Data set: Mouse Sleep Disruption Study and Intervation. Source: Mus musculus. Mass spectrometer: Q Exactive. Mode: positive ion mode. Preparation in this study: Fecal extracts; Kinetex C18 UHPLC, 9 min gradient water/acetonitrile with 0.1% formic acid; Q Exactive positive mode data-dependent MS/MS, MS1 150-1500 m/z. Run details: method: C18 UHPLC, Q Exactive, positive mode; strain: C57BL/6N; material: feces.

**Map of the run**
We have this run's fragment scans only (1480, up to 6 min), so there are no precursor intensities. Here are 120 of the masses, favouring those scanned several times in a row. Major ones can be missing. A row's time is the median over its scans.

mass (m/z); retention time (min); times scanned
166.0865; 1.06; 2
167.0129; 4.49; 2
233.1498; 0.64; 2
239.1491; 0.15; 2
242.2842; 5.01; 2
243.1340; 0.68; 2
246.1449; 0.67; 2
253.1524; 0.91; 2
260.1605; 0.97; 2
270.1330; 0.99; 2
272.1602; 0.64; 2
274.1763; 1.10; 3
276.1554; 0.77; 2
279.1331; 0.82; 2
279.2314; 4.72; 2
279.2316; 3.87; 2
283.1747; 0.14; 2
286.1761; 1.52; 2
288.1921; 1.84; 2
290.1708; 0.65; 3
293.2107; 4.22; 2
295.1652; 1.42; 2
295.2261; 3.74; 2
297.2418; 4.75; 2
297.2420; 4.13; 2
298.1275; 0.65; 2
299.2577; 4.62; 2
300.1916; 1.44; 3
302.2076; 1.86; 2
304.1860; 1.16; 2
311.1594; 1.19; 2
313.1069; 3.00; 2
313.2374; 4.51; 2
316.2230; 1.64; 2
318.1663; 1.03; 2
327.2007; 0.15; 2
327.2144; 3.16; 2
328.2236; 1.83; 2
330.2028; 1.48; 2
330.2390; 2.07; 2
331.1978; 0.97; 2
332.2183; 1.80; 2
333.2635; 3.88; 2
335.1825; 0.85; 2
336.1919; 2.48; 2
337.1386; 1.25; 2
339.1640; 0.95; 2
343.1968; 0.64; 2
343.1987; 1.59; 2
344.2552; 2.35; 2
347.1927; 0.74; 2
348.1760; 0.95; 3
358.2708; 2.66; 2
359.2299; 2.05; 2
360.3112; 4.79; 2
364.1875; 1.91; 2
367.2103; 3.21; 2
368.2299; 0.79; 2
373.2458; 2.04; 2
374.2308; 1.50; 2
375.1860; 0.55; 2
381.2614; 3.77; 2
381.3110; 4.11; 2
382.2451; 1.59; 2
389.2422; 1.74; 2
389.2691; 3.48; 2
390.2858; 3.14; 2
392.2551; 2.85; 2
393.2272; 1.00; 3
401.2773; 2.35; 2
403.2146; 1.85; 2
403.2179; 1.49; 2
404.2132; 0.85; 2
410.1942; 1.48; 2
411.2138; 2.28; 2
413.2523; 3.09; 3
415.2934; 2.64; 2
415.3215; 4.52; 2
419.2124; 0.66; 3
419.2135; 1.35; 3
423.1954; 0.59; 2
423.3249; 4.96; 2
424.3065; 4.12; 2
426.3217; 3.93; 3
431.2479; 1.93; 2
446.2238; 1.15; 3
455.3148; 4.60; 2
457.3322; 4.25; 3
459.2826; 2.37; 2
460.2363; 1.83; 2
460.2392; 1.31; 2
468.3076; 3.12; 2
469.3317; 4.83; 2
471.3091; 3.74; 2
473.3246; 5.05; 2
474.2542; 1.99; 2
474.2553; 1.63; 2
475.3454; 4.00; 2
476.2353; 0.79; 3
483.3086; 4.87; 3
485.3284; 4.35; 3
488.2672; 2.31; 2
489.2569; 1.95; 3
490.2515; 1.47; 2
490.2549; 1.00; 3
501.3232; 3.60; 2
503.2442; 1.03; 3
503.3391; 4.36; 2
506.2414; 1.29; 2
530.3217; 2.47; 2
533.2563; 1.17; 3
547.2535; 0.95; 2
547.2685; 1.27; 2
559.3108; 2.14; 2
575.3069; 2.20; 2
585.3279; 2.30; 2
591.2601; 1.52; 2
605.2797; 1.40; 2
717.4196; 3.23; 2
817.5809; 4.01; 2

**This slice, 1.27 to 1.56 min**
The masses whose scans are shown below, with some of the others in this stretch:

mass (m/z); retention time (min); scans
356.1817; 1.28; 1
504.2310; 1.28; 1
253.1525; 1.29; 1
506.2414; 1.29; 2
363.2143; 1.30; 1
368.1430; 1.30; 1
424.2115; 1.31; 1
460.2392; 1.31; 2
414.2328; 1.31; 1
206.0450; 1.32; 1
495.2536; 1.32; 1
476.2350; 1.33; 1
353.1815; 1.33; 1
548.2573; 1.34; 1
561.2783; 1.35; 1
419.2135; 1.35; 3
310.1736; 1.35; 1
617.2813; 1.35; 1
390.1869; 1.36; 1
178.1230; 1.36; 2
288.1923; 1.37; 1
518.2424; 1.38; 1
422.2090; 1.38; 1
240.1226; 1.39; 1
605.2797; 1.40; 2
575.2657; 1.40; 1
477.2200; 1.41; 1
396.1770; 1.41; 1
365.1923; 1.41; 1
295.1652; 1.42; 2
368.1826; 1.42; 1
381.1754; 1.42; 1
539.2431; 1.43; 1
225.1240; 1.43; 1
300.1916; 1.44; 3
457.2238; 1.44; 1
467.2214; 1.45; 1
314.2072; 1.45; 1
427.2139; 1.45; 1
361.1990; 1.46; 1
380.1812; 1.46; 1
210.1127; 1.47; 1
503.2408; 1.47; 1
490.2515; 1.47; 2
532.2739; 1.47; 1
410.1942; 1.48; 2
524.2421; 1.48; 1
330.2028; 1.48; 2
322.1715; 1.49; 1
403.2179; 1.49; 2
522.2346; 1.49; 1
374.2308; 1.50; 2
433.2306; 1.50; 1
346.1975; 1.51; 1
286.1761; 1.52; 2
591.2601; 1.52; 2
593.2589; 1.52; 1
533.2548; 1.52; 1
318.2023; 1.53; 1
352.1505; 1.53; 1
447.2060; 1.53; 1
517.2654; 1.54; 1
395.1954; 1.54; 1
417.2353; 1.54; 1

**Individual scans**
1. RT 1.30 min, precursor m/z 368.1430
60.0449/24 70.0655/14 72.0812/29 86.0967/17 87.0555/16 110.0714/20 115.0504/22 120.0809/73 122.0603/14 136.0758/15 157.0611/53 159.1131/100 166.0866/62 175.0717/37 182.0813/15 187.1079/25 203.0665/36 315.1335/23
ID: [M+H]+ of C16H21N3O7; a weak lead is Ser-Asp-Phe, NC(CO)C(=O)NC(CC(=O)O)C(=O)NC(Cc1ccccc1)C(=O)O or something close to it.
Ranked candidates for C16H21N3O7 [M+H]+:
  Ser-Asp-Phe, NC(CO)C(=O)NC(CC(=O)O)C(=O)NC(Cc1ccccc1)C(=O)O 0.35
  other 0.65
Assigned peaks:
  60.0449: C2H6NO+
  70.0655: C4H8N+
  72.0812: C4H10N+
  86.0967: C5H12N+
  87.0555: C3H7N2O+
  110.0714: C5H8N3+
  115.0504: C4H7N2O2+
  122.0603: C7H8NO+
  136.0758: C8H10NO+
  157.0611: C6H9N2O3+
  159.1131: C7H15N2O2+
  166.0866: C9H12NO2+
  175.0717: C6H11N2O4+
  182.0813: C9H12NO3+
  187.1079: C8H15N2O3+
  203.0665: C7H11N2O5+
  315.1335: C14H21NO7+•

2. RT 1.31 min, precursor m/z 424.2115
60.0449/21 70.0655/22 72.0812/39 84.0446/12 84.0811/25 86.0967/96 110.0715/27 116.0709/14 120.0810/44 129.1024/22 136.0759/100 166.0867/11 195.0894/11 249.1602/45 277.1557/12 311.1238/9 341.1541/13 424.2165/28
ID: [M+H]+ of C20H29N3O7; a weak lead is Tyr-Leu-Glu, CC(C)CC(NC(=O)C(N)Cc1ccc(O)cc1)C(=O)NC(CCC(=O)O)C(=O)O or something close to it.
Ranked candidates for C20H29N3O7 [M+H]+:
  Tyr-Leu-Glu, CC(C)CC(NC(=O)C(N)Cc1ccc(O)cc1)C(=O)NC(CCC(=O)O)C(=O)O 0.10
  Leu-Tyr-Glu, CC(C)CC(N)C(=O)NC(Cc1ccc(O)cc1)C(=O)NC(CCC(=O)O)C(=O)O 0.04
  Tyr-Ile-Glu, CCC(C)C(NC(=O)C(N)Cc1ccc(O)cc1)C(=O)NC(CCC(=O)O)C(=O)O 0.04
  other 0.82
Assigned peaks:
  60.0449: C2H6NO+
  70.0655: C4H8N+
  72.0812: C4H10N+
  84.0446: C4H6NO+
  84.0811: C5H10N+
  86.0967: C5H12N+
  110.0715: C5H8N3+
  116.0709: C5H10NO2+
  129.1024: C6H13N2O+
  136.0759: C8H10NO+
  166.0867: C9H12NO2+
  195.0894: C10H13NO3+•
  249.1602: C14H21N2O2+
  277.1557: C15H21N2O3+
  311.1238: C14H19N2O6+

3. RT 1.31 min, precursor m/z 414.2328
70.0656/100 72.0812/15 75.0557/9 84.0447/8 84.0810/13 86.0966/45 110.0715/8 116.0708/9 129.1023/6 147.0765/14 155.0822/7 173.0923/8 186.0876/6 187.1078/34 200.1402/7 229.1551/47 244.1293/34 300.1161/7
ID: Tentative composition C18H32N5O6+.
Assigned peaks:
  70.0656: C4H8N+
  72.0812: C4H10N+
  75.0557: C2H7N2O+
  84.0447: C4H6NO+
  84.0810: C5H10N+
  86.0966: C5H12N+
  110.0715: C5H8N3+
  116.0708: C5H10NO2+
  129.1023: C6H13N2O+
  147.0765: C5H11N2O3+
  155.0822: C7H11N2O2+
  173.0923: C7H13N2O3+
  186.0876: C7H12N3O3+
  187.1078: C8H15N2O3+
  200.1402: C9H18N3O2+
  229.1551: C11H21N2O3+
  244.1293: C10H18N3O4+

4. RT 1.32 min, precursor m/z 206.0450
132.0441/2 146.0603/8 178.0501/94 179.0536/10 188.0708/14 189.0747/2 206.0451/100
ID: Likely xanthurenic acid, O=C(O)c1cc(O)c2cccc(O)c2n1 (C10H7NO4, [M+H]+). Class: Quinolines and derivatives.
Ranked candidates for C10H7NO4 [M+H]+:
  xanthurenic acid, O=C(O)c1cc(O)c2cccc(O)c2n1 0.75
  other 0.25
Assigned peaks:
  178.0501: C9H8NO3+ loss of CO
  206.0451: C10H8NO4+ precursor

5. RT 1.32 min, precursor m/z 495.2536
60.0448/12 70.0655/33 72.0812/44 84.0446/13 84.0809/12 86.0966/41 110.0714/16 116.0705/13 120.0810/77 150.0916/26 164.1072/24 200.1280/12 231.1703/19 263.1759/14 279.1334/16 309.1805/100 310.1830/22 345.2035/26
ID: Low-mass fragments fit 116.0705 C5H10NO2+, 86.0966 C5H12N+, 84.0809 C5H10N+, 84.0446 C4H6NO+, 72.0812 C4H10N+, 70.0655 C4H8N+, 60.0448 C2H6NO+. Possible markers: 86.0966 (leucine or isoleucine immonium), 70.0655 (proline immonium). No confident formula. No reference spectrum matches.

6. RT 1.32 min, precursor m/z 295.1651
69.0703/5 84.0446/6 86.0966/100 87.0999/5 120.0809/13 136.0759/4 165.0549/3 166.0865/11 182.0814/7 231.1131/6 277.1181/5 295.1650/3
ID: [M+H]+ of C15H22N2O4; a weak lead is H-Leu-Tyr-OH, CC(C)CC(N)C(=O)NC(Cc1ccc(O)cc1)C(=O)O or something close to it.
Assigned peaks:
  69.0703: C5H9+
  84.0446: C4H6NO+
  86.0966: C5H12N+
  166.0865: C9H12NO2+
  182.0814: C9H12NO3+
  231.1131: C13H15N2O2+
  295.1650: C15H23N2O4+ precursor

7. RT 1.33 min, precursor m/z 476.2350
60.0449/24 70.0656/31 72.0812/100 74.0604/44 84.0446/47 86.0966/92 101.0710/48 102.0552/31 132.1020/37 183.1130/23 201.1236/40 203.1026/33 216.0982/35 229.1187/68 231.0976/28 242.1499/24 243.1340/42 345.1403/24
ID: Tentative composition C19H34N5O9+.
Assigned peaks:
  60.0449: C2H6NO+
  70.0656: C4H8N+
  72.0812: C4H10N+
  74.0604: C3H8NO+
  84.0446: C4H6NO+
  86.0966: C5H12N+
  101.0710: C4H9N2O+
  102.0552: C4H8NO2+
  132.1020: C6H14NO2+
  183.1130: C9H15N2O2+
  201.1236: C9H17N2O3+
  203.1026: C8H15N2O4+
  216.0982: C8H14N3O4+
  229.1187: C10H17N2O4+
  231.0976: C9H15N2O5+
  242.1499: C11H20N3O3+
  243.1340: C11H19N2O4+
  345.1403: C13H21N4O7+

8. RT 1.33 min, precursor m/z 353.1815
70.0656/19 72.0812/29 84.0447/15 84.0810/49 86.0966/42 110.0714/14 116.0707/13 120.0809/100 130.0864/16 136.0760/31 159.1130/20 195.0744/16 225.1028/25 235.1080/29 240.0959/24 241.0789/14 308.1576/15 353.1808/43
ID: Low-mass fragments fit 116.0707 C5H10NO2+, 86.0966 C5H12N+, 84.0810 C5H10N+, 84.0447 C4H6NO+, 72.0812 C4H10N+, 70.0656 C4H8N+. Possible markers: 86.0966 (leucine or isoleucine immonium), 84.0810 (lysine or pipecolate immonium), 84.0447 (glutamate or glutamine fragment). No confident formula. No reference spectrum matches.

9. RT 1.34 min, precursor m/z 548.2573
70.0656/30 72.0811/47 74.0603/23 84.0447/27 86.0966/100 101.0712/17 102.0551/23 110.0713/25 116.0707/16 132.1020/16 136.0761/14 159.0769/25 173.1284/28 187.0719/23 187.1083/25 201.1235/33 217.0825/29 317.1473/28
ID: Tentative composition C22H38N5O11+. A better scan would help confirm this.
Assigned peaks:
  70.0656: C4H8N+
  72.0811: C4H10N+
  74.0603: C3H8NO+
  84.0447: C4H6NO+
  86.0966: C5H12N+
  101.0712: C4H9N2O+
  102.0551: C4H8NO2+
  110.0713: C5H8N3+
  116.0707: C5H10NO2+
  132.1020: C6H14NO2+
  136.0761: C8H10NO+
  159.0769: C6H11N2O3+
  173.1284: C8H17N2O2+
  187.0719: C7H11N2O4+
  187.1083: C8H15N2O3+
  201.1235: C9H17N2O3+
  217.0825: C8H13N2O5+

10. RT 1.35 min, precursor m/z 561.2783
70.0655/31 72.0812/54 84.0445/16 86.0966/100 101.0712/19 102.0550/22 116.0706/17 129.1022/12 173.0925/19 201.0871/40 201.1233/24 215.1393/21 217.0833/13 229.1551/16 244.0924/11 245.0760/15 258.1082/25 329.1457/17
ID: Low-mass fragments fit 116.0706 C5H10NO2+, 102.0550 C4H8NO2+, 101.0712 C4H9N2O+, 86.0966 C5H12N+, 84.0445 C4H6NO+, 72.0812 C4H10N+, 70.0655 C4H8N+. Possible markers: 86.0966 (leucine or isoleucine immonium), 84.0445 (glutamate or glutamine fragment), 70.0655 (proline immonium). No confident formula. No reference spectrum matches.

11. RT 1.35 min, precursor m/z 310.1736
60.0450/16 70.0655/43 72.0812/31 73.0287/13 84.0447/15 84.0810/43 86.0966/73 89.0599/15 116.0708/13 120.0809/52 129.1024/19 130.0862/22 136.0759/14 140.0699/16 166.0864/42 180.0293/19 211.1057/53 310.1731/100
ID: Likely formula C13H25N3O4 ([M+Na]+, ion C13H25N3NaO4+).
Assigned peaks:
  60.0450: C2H6NO+
  70.0655: C4H8N+
  72.0812: C4H10N+
  73.0287: C3H5O2+
  84.0447: C4H6NO+
  84.0810: C5H10N+
  86.0966: C5H12N+
  89.0599: C4H9O2+
  116.0708: C5H10NO2+
  129.1024: C6H13N2O+
  130.0862: C6H12NO2+
  136.0759: C8H10NO+
  140.0699: C7H10NO2+
  166.0864: C9H12NO2+
  211.1057: C8H16N2NaO3+ loss of C5H9NO
  310.1731: C13H25N3NaO4+ precursor

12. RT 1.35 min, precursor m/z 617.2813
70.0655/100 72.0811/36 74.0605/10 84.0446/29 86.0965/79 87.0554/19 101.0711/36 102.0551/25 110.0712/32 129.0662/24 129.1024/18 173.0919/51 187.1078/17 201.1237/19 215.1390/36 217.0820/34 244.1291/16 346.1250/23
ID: Likely formula C25H40N6O12 ([M+H]+, ion C25H41N6O12+). A better scan would help confirm this.
Assigned peaks:
  70.0655: C4H8N+
  72.0811: C4H10N+
  74.0605: C3H8NO+
  84.0446: C4H6NO+
  86.0965: C5H12N+
  87.0554: C3H7N2O+
  101.0711: C4H9N2O+
  102.0551: C4H8NO2+
  110.0712: C5H8N3+
  129.0662: C5H9N2O2+
  129.1024: C6H13N2O+
  173.0919: C7H13N2O3+
  187.1078: C8H15N2O3+
  201.1237: C9H17N2O3+
  215.1390: C10H19N2O3+
  244.1291: C10H18N3O4+
  346.1250: C13H20N3O8+

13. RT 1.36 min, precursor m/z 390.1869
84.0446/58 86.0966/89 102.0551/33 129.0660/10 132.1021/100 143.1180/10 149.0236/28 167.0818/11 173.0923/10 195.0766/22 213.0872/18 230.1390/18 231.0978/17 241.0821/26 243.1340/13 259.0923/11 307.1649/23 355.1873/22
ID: [M+H]+ of C16H27N3O8; a weak lead is Glu-Glu-Leu, CC(C)CC(NC(=O)C(CCC(=O)O)NC(=O)C(N)CCC(=O)O)C(=O)O or something close to it.
Ranked candidates for C16H27N3O8 [M+H]+:
  Glu-Glu-Leu, CC(C)CC(NC(=O)C(CCC(=O)O)NC(=O)C(N)CCC(=O)O)C(=O)O 0.34
  Glu-Glu-Ile, CCC(C)C(NC(=O)C(CCC(=O)O)NC(=O)C(N)CCC(=O)O)C(=O)O 0.10
  other 0.56
Assigned peaks:
  84.0446: C4H6NO+
  86.0966: C5H12N+
  102.0551: C4H8NO2+
  129.0660: C5H9N2O2+
  132.1021: C6H14NO2+
  143.1180: C7H15N2O+
  149.0236: C8H5O3+
  167.0818: C8H11N2O2+
  173.0923: C7H13N2O3+
  195.0766: C9H11N2O3+
  213.0872: C9H13N2O4+
  230.1390: C11H20NO4+
  231.0978: C9H15N2O5+
  241.0821: C10H13N2O5+
  243.1340: C11H19N2O4+
  259.0923: C10H15N2O6+

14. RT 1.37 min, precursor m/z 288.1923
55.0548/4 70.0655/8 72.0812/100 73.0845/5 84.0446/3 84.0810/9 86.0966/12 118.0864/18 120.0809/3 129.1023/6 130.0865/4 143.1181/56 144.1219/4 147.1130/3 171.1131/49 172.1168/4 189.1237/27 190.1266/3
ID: Comes out with scan 11, and the two masses fit one molecule, C13H25N3O4, as [M+Na]+ there and [M+H]+ here. [M+H]+ of C13H25N3O4; a weak lead is Val-Ala-Val, CC(NC(=O)C(N)C(C)C)C(=O)NC(C(=O)O)C(C)C or something close to it.
Assigned peaks:
  70.0655: C4H8N+
  72.0812: C4H10N+
  84.0810: C5H10N+
  86.0966: C5H12N+
  118.0864: C5H12NO2+
  129.1023: C6H13N2O+
  130.0865: C6H12NO2+
  143.1181: C7H15N2O+
  171.1131: C8H15N2O2+
  189.1237: C8H17N2O3+ loss of C5H9NO

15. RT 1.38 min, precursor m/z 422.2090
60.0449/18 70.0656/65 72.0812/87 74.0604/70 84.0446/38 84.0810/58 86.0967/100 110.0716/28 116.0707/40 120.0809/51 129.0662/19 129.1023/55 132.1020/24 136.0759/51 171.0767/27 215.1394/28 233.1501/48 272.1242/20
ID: Low-mass fragments fit 116.0707 C5H10NO2+, 86.0967 C5H12N+, 84.0810 C5H10N+, 84.0446 C4H6NO+, 74.0604 C3H8NO+, 72.0812 C4H10N+, 70.0656 C4H8N+, 60.0449 C2H6NO+. Possible markers: 86.0967 (leucine or isoleucine immonium), 84.0810 (lysine or pipecolate immonium), 84.0446 (glutamate or glutamine fragment). No confident formula. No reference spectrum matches.

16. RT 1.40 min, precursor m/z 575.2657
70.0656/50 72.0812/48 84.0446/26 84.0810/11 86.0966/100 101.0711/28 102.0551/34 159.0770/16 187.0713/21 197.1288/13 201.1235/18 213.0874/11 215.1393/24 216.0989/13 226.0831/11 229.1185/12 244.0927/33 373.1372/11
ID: Tentative composition C23H39N6O11+. Another ion of the same compound would help confirm this.
Assigned peaks:
  70.0656: C4H8N+
  72.0812: C4H10N+
  84.0446: C4H6NO+
  84.0810: C5H10N+
  86.0966: C5H12N+
  101.0711: C4H9N2O+
  102.0551: C4H8NO2+
  159.0770: C6H11N2O3+
  187.0713: C7H11N2O4+
  197.1288: C10H17N2O2+
  201.1235: C9H17N2O3+
  215.1393: C10H19N2O3+
  216.0989: C8H14N3O4+
  226.0831: C9H12N3O4+
  244.0927: C9H14N3O5+
  373.1372: C14H21N4O8+

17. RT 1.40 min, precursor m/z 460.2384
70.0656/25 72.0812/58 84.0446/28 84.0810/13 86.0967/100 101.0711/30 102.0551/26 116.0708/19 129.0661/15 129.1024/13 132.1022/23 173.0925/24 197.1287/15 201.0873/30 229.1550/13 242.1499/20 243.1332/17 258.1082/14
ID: Likely formula C19H33N5O8 ([M+H]+, ion C19H34N5O8+).
Assigned peaks:
  70.0656: C4H8N+
  72.0812: C4H10N+
  84.0446: C4H6NO+
  84.0810: C5H10N+
  86.0967: C5H12N+
  101.0711: C4H9N2O+
  102.0551: C4H8NO2+
  116.0708: C5H10NO2+
  129.0661: C5H9N2O2+
  129.1024: C6H13N2O+
  132.1022: C6H14NO2+
  173.0925: C7H13N2O3+
  197.1287: C10H17N2O2+
  201.0873: C8H13N2O4+
  229.1550: C11H21N2O3+
  242.1499: C11H20N3O3+
  243.1332: C11H19N2O4+
  258.1082: C10H16N3O5+

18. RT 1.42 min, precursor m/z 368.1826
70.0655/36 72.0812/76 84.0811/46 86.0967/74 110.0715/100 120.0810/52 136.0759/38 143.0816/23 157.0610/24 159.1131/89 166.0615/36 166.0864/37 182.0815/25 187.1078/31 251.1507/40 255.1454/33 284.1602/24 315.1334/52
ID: [M+H]+ of C17H25N3O6; a weak lead is Ser-Val-Tyr, CC(C)C(NC(=O)C(N)CO)C(=O)NC(Cc1ccc(O)cc1)C(=O)O or something close to it.
Ranked candidates for C17H25N3O6 [M+H]+:
  Ser-Val-Tyr, CC(C)C(NC(=O)C(N)CO)C(=O)NC(Cc1ccc(O)cc1)C(=O)O 0.28
  Val-Ser-Tyr, CC(C)C(N)C(=O)NC(CO)C(=O)NC(Cc1ccc(O)cc1)C(=O)O 0.05
  other 0.67
Assigned peaks:
  70.0655: C4H8N+
  72.0812: C4H10N+
  84.0811: C5H10N+
  86.0967: C5H12N+
  110.0715: C5H8N3+
  136.0759: C8H10NO+
  143.0816: C6H11N2O2+
  157.0610: C6H9N2O3+
  159.1131: C7H15N2O2+
  166.0615: C7H8N3O2+
  166.0864: C9H12NO2+
  182.0815: C9H12NO3+
  187.1078: C8H15N2O3+
  251.1507: C11H23O6+
  255.1454: C13H21NO4+•
  284.1602: C13H22N3O4+ loss of C4H4O2
  315.1334: C17H19N2O4+ loss of 2 H2O + NH3

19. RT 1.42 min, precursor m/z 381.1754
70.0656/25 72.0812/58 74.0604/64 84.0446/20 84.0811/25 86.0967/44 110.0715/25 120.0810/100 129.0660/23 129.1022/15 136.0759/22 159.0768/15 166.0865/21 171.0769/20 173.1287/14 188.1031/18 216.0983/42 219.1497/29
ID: [M+H]+ of C17H24N4O6; a weak lead is Asn-Thr-Phe, CC(O)C(NC(=O)C(N)CC(N)=O)C(=O)NC(Cc1ccccc1)C(=O)O or something close to it. A better scan would help confirm this.
Assigned peaks:
  70.0656: C4H8N+
  72.0812: C4H10N+
  74.0604: C3H8NO+
  84.0446: C4H6NO+
  84.0811: C5H10N+
  86.0967: C5H12N+
  110.0715: C5H8N3+
  129.0660: C5H9N2O2+
  129.1022: C6H13N2O+
  136.0759: C8H10NO+
  159.0768: C6H11N2O3+
  166.0865: C9H12NO2+
  171.0769: C7H11N2O3+
  173.1287: C8H17N2O2+
  188.1031: C7H14N3O3+
  216.0983: C8H14N3O4+
  219.1497: C13H19N2O+

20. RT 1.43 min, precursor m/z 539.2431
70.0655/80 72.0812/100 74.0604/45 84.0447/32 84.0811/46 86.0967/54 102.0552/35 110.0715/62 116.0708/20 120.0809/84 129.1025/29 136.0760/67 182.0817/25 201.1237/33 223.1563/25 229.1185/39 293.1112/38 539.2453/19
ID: Low-mass fragments fit 116.0708 C5H10NO2+, 102.0552 C4H8NO2+, 86.0967 C5H12N+, 84.0811 C5H10N+, 84.0447 C4H6NO+, 74.0604 C3H8NO+, 72.0812 C4H10N+, 70.0655 C4H8N+. Possible markers: 86.0967 (leucine or isoleucine immonium), 84.0811 (lysine or pipecolate immonium), 84.0447 (glutamate or glutamine fragment). Candidate ion formulas, none certain: C22H39N2O13+, score 0.12. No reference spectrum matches.

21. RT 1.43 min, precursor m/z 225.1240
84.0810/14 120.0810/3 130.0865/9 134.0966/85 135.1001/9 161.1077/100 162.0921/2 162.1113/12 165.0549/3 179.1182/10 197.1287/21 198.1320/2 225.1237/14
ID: Likely formula C11H16N2O3 ([M+H]+, ion C11H17N2O3+).
Ranked candidates for C11H16N2O3 [M+H]+:
  2-amino-6-(2-formylpyrrol-1-yl)hexanoic acid, NC(CCCCn1cccc1C=O)C(=O)O 0.20
  O=CNC(CCCCn1cccc1)C(=O)O (in silico) 0.05
  other 0.75
Assigned peaks:
  84.0810: C5H10N+
  130.0865: C6H12NO2+ loss of C5H5NO
  134.0966: C9H12N+ loss of C2H5NO3
  161.1077: C10H13N2+ loss of CH2O2 + H2O
  179.1182: C10H15N2O+ loss of CH2O2
  197.1287: C10H17N2O2+ loss of CO
  225.1237: C11H17N2O3+ precursor

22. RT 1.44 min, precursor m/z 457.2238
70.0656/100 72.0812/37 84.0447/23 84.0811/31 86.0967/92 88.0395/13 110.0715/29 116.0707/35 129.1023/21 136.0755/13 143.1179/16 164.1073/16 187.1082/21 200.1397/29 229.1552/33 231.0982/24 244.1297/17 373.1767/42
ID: Low-mass fragments fit 116.0707 C5H10NO2+, 88.0395 C3H6NO2+, 86.0967 C5H12N+, 84.0811 C5H10N+, 84.0447 C4H6NO+, 72.0812 C4H10N+, 70.0656 C4H8N+. Possible markers: 86.0967 (leucine or isoleucine immonium), 84.0811 (lysine or pipecolate immonium), 84.0447 (glutamate or glutamine fragment). No confident formula. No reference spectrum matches.

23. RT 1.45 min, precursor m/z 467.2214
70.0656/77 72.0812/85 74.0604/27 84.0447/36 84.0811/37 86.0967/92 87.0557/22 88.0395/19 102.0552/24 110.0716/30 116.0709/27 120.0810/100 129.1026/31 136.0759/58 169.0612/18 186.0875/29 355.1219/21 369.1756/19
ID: Low-mass fragments fit 116.0709 C5H10NO2+, 102.0552 C4H8NO2+, 88.0395 C3H6NO2+, 87.0557 C3H7N2O+, 86.0967 C5H12N+, 84.0811 C5H10N+, 84.0447 C4H6NO+, 74.0604 C3H8NO+, 72.0812 C4H10N+, 70.0656 C4H8N+. Possible markers: 86.0967 (leucine or isoleucine immonium), 84.0811 (lysine or pipecolate immonium), 84.0447 (glutamate or glutamine fragment). Candidate ion formulas, none certain: C23H35N2O6S+, score 0.12. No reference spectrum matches.

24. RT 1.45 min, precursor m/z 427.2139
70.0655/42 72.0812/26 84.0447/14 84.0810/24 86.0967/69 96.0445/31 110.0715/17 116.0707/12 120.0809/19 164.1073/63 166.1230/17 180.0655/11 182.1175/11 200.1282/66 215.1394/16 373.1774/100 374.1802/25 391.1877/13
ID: Low-mass fragments fit 116.0707 C5H10NO2+, 86.0967 C5H12N+, 84.0810 C5H10N+, 84.0447 C4H6NO+, 72.0812 C4H10N+, 70.0655 C4H8N+. Possible markers: 86.0967 (leucine or isoleucine immonium), 84.0810 (lysine or pipecolate immonium), 70.0655 (proline immonium). No confident formula. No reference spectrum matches.

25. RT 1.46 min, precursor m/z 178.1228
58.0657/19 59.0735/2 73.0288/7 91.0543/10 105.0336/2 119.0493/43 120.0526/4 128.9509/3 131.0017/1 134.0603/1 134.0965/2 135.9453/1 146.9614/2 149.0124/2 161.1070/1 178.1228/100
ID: Likely trimethyl(phenacyl)azanium, C[N+](C)(C)CC(=O)c1ccccc1 (C11H16NO, [M]+).
Ranked candidates for C11H16NO [M]+:
  trimethyl(phenacyl)azanium, C[N+](C)(C)CC(=O)c1ccccc1 0.76
  other 0.24
Assigned peaks:
  58.0657: C3H8N+ dimethyliminium
  91.0543: C7H7+ loss of C4H9NO
  105.0336: C7H5O+ benzoyl
  119.0493: C8H7O+ loss of C3H9N
  178.1228: C11H16NO+ precursor

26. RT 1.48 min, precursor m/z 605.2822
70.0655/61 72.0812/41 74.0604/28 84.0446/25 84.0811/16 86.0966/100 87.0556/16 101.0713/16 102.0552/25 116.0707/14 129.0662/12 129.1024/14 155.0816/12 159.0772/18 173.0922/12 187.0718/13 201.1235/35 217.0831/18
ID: Tentative composition C24H41N6O12+. A better scan would help confirm this.
Assigned peaks:
  70.0655: C4H8N+
  72.0812: C4H10N+
  74.0604: C3H8NO+
  84.0446: C4H6NO+
  84.0811: C5H10N+
  86.0966: C5H12N+
  87.0556: C3H7N2O+
  101.0713: C4H9N2O+
  102.0552: C4H8NO2+
  116.0707: C5H10NO2+
  129.0662: C5H9N2O2+
  129.1024: C6H13N2O+
  155.0816: C7H11N2O2+
  159.0772: C6H11N2O3+
  173.0922: C7H13N2O3+
  201.1235: C9H17N2O3+

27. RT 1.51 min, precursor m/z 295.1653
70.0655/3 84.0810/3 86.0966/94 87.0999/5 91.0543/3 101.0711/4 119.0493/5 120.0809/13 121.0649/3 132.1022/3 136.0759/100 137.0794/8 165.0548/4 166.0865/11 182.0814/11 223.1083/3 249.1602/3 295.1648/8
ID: [M+H]+ of C15H22N2O4; probably Ile-Tyr, CCC(C)C(N)C(=O)NC(Cc1ccc(O)cc1)C(=O)O or a near isomer.
Assigned peaks:
  86.0966: C5H12N+
  101.0711: C4H9N2O+
  119.0493: C8H7O+
  136.0759: C8H10NO+
  165.0548: C9H9O3+
  166.0865: C9H12NO2+
  182.0814: C9H12NO3+
  295.1648: C15H23N2O4+ precursor

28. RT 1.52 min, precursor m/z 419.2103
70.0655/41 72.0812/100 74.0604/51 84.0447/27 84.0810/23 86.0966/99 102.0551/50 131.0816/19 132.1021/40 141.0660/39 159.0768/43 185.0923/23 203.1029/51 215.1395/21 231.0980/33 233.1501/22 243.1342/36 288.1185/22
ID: Tentative composition C17H31N4O8+. A better scan would help confirm this.
Assigned peaks:
  70.0655: C4H8N+
  72.0812: C4H10N+
  74.0604: C3H8NO+
  84.0447: C4H6NO+
  84.0810: C5H10N+
  86.0966: C5H12N+
  102.0551: C4H8NO2+
  131.0816: C5H11N2O2+
  132.1021: C6H14NO2+
  141.0660: C6H9N2O2+
  159.0768: C6H11N2O3+
  185.0923: C8H13N2O3+
  203.1029: C8H15N2O4+
  215.1395: C10H19N2O3+
  231.0980: C9H15N2O5+
  233.1501: C10H21N2O4+
  243.1342: C11H19N2O4+
  288.1185: C11H18N3O6+

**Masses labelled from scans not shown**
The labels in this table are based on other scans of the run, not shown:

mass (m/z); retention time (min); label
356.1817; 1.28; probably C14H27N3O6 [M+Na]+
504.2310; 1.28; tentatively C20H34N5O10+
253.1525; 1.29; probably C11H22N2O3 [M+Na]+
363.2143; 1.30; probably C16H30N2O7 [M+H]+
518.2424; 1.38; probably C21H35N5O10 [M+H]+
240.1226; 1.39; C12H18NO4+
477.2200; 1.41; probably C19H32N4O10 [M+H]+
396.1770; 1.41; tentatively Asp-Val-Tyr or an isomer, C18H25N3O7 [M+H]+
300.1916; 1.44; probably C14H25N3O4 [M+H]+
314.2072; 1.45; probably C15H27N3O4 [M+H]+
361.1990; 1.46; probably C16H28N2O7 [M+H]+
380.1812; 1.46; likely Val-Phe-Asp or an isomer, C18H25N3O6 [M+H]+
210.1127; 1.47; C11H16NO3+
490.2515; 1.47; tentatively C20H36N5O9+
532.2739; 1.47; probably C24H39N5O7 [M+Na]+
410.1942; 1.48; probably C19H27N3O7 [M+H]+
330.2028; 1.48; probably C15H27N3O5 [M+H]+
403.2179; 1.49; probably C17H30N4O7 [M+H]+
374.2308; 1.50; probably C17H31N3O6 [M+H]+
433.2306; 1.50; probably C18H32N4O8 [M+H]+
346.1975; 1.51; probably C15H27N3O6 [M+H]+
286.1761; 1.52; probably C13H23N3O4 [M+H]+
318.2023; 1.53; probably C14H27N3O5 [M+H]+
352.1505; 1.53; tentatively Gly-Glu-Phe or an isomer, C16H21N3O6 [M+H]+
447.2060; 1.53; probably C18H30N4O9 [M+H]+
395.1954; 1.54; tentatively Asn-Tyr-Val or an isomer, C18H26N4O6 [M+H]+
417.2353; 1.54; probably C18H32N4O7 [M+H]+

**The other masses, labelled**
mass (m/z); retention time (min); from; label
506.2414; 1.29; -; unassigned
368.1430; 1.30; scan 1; tentatively Ser-Asp-Phe or an isomer, C16H21N3O7 [M+H]+
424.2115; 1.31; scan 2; tentatively Tyr-Leu-Glu or an isomer, C20H29N3O7 [M+H]+
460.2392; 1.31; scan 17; probably C19H33N5O8 [M+H]+
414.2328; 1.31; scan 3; tentatively C18H32N5O6+
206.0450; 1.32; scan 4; likely xanthurenic acid, C10H7NO4 [M+H]+
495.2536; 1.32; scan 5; unassigned
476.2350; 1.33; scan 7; tentatively C19H34N5O9+
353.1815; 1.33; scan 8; unassigned
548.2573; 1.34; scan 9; tentatively C22H38N5O11+
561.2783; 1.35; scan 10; unassigned
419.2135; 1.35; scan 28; tentatively C17H31N4O8+
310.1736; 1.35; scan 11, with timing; probably [M+Na]+ of the molecule that gives 288.1923 (tentatively Val-Ala-Val or an isomer)
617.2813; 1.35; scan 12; probably C25H40N6O12 [M+H]+
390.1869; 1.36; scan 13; tentatively Glu-Glu-Leu or an isomer, C16H27N3O8 [M+H]+
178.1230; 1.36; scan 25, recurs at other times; likely trimethyl(phenacyl)azanium, C11H16NO [M]+ (perhaps background, or a peak's tail)
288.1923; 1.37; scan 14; tentatively Val-Ala-Val or an isomer, C13H25N3O4 [M+H]+
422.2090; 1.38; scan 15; unassigned
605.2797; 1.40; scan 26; tentatively C24H41N6O12+
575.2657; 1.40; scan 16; tentatively C23H39N6O11+
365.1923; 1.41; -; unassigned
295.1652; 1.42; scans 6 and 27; likely Ile-Tyr or an isomer, C15H22N2O4 [M+H]+
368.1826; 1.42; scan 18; tentatively Ser-Val-Tyr or an isomer, C17H25N3O6 [M+H]+
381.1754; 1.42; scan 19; tentatively Asn-Thr-Phe or an isomer, C17H24N4O6 [M+H]+
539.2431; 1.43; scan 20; unassigned
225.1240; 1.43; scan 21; probably C11H16N2O3 [M+H]+
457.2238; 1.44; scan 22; unassigned
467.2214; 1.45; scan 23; unassigned
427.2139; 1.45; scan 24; unassigned
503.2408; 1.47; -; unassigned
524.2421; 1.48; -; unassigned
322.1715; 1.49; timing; probably [M+Na]+ of the molecule that gives 300.1916 (C14H25N3O4)
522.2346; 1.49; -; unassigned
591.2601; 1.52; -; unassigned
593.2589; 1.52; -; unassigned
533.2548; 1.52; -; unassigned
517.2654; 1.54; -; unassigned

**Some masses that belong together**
- At 1.37 min, 2 masses probably come from one molecule, tentatively Val-Ala-Val or an isomer (C13H25N3O4): 288.1923 [M+H]+ and 310.1736 [M+Na]+.
- At 1.44 min, 2 masses probably come from one molecule, C14H25N3O4: 300.1916 [M+H]+ and 322.1715 [M+Na]+.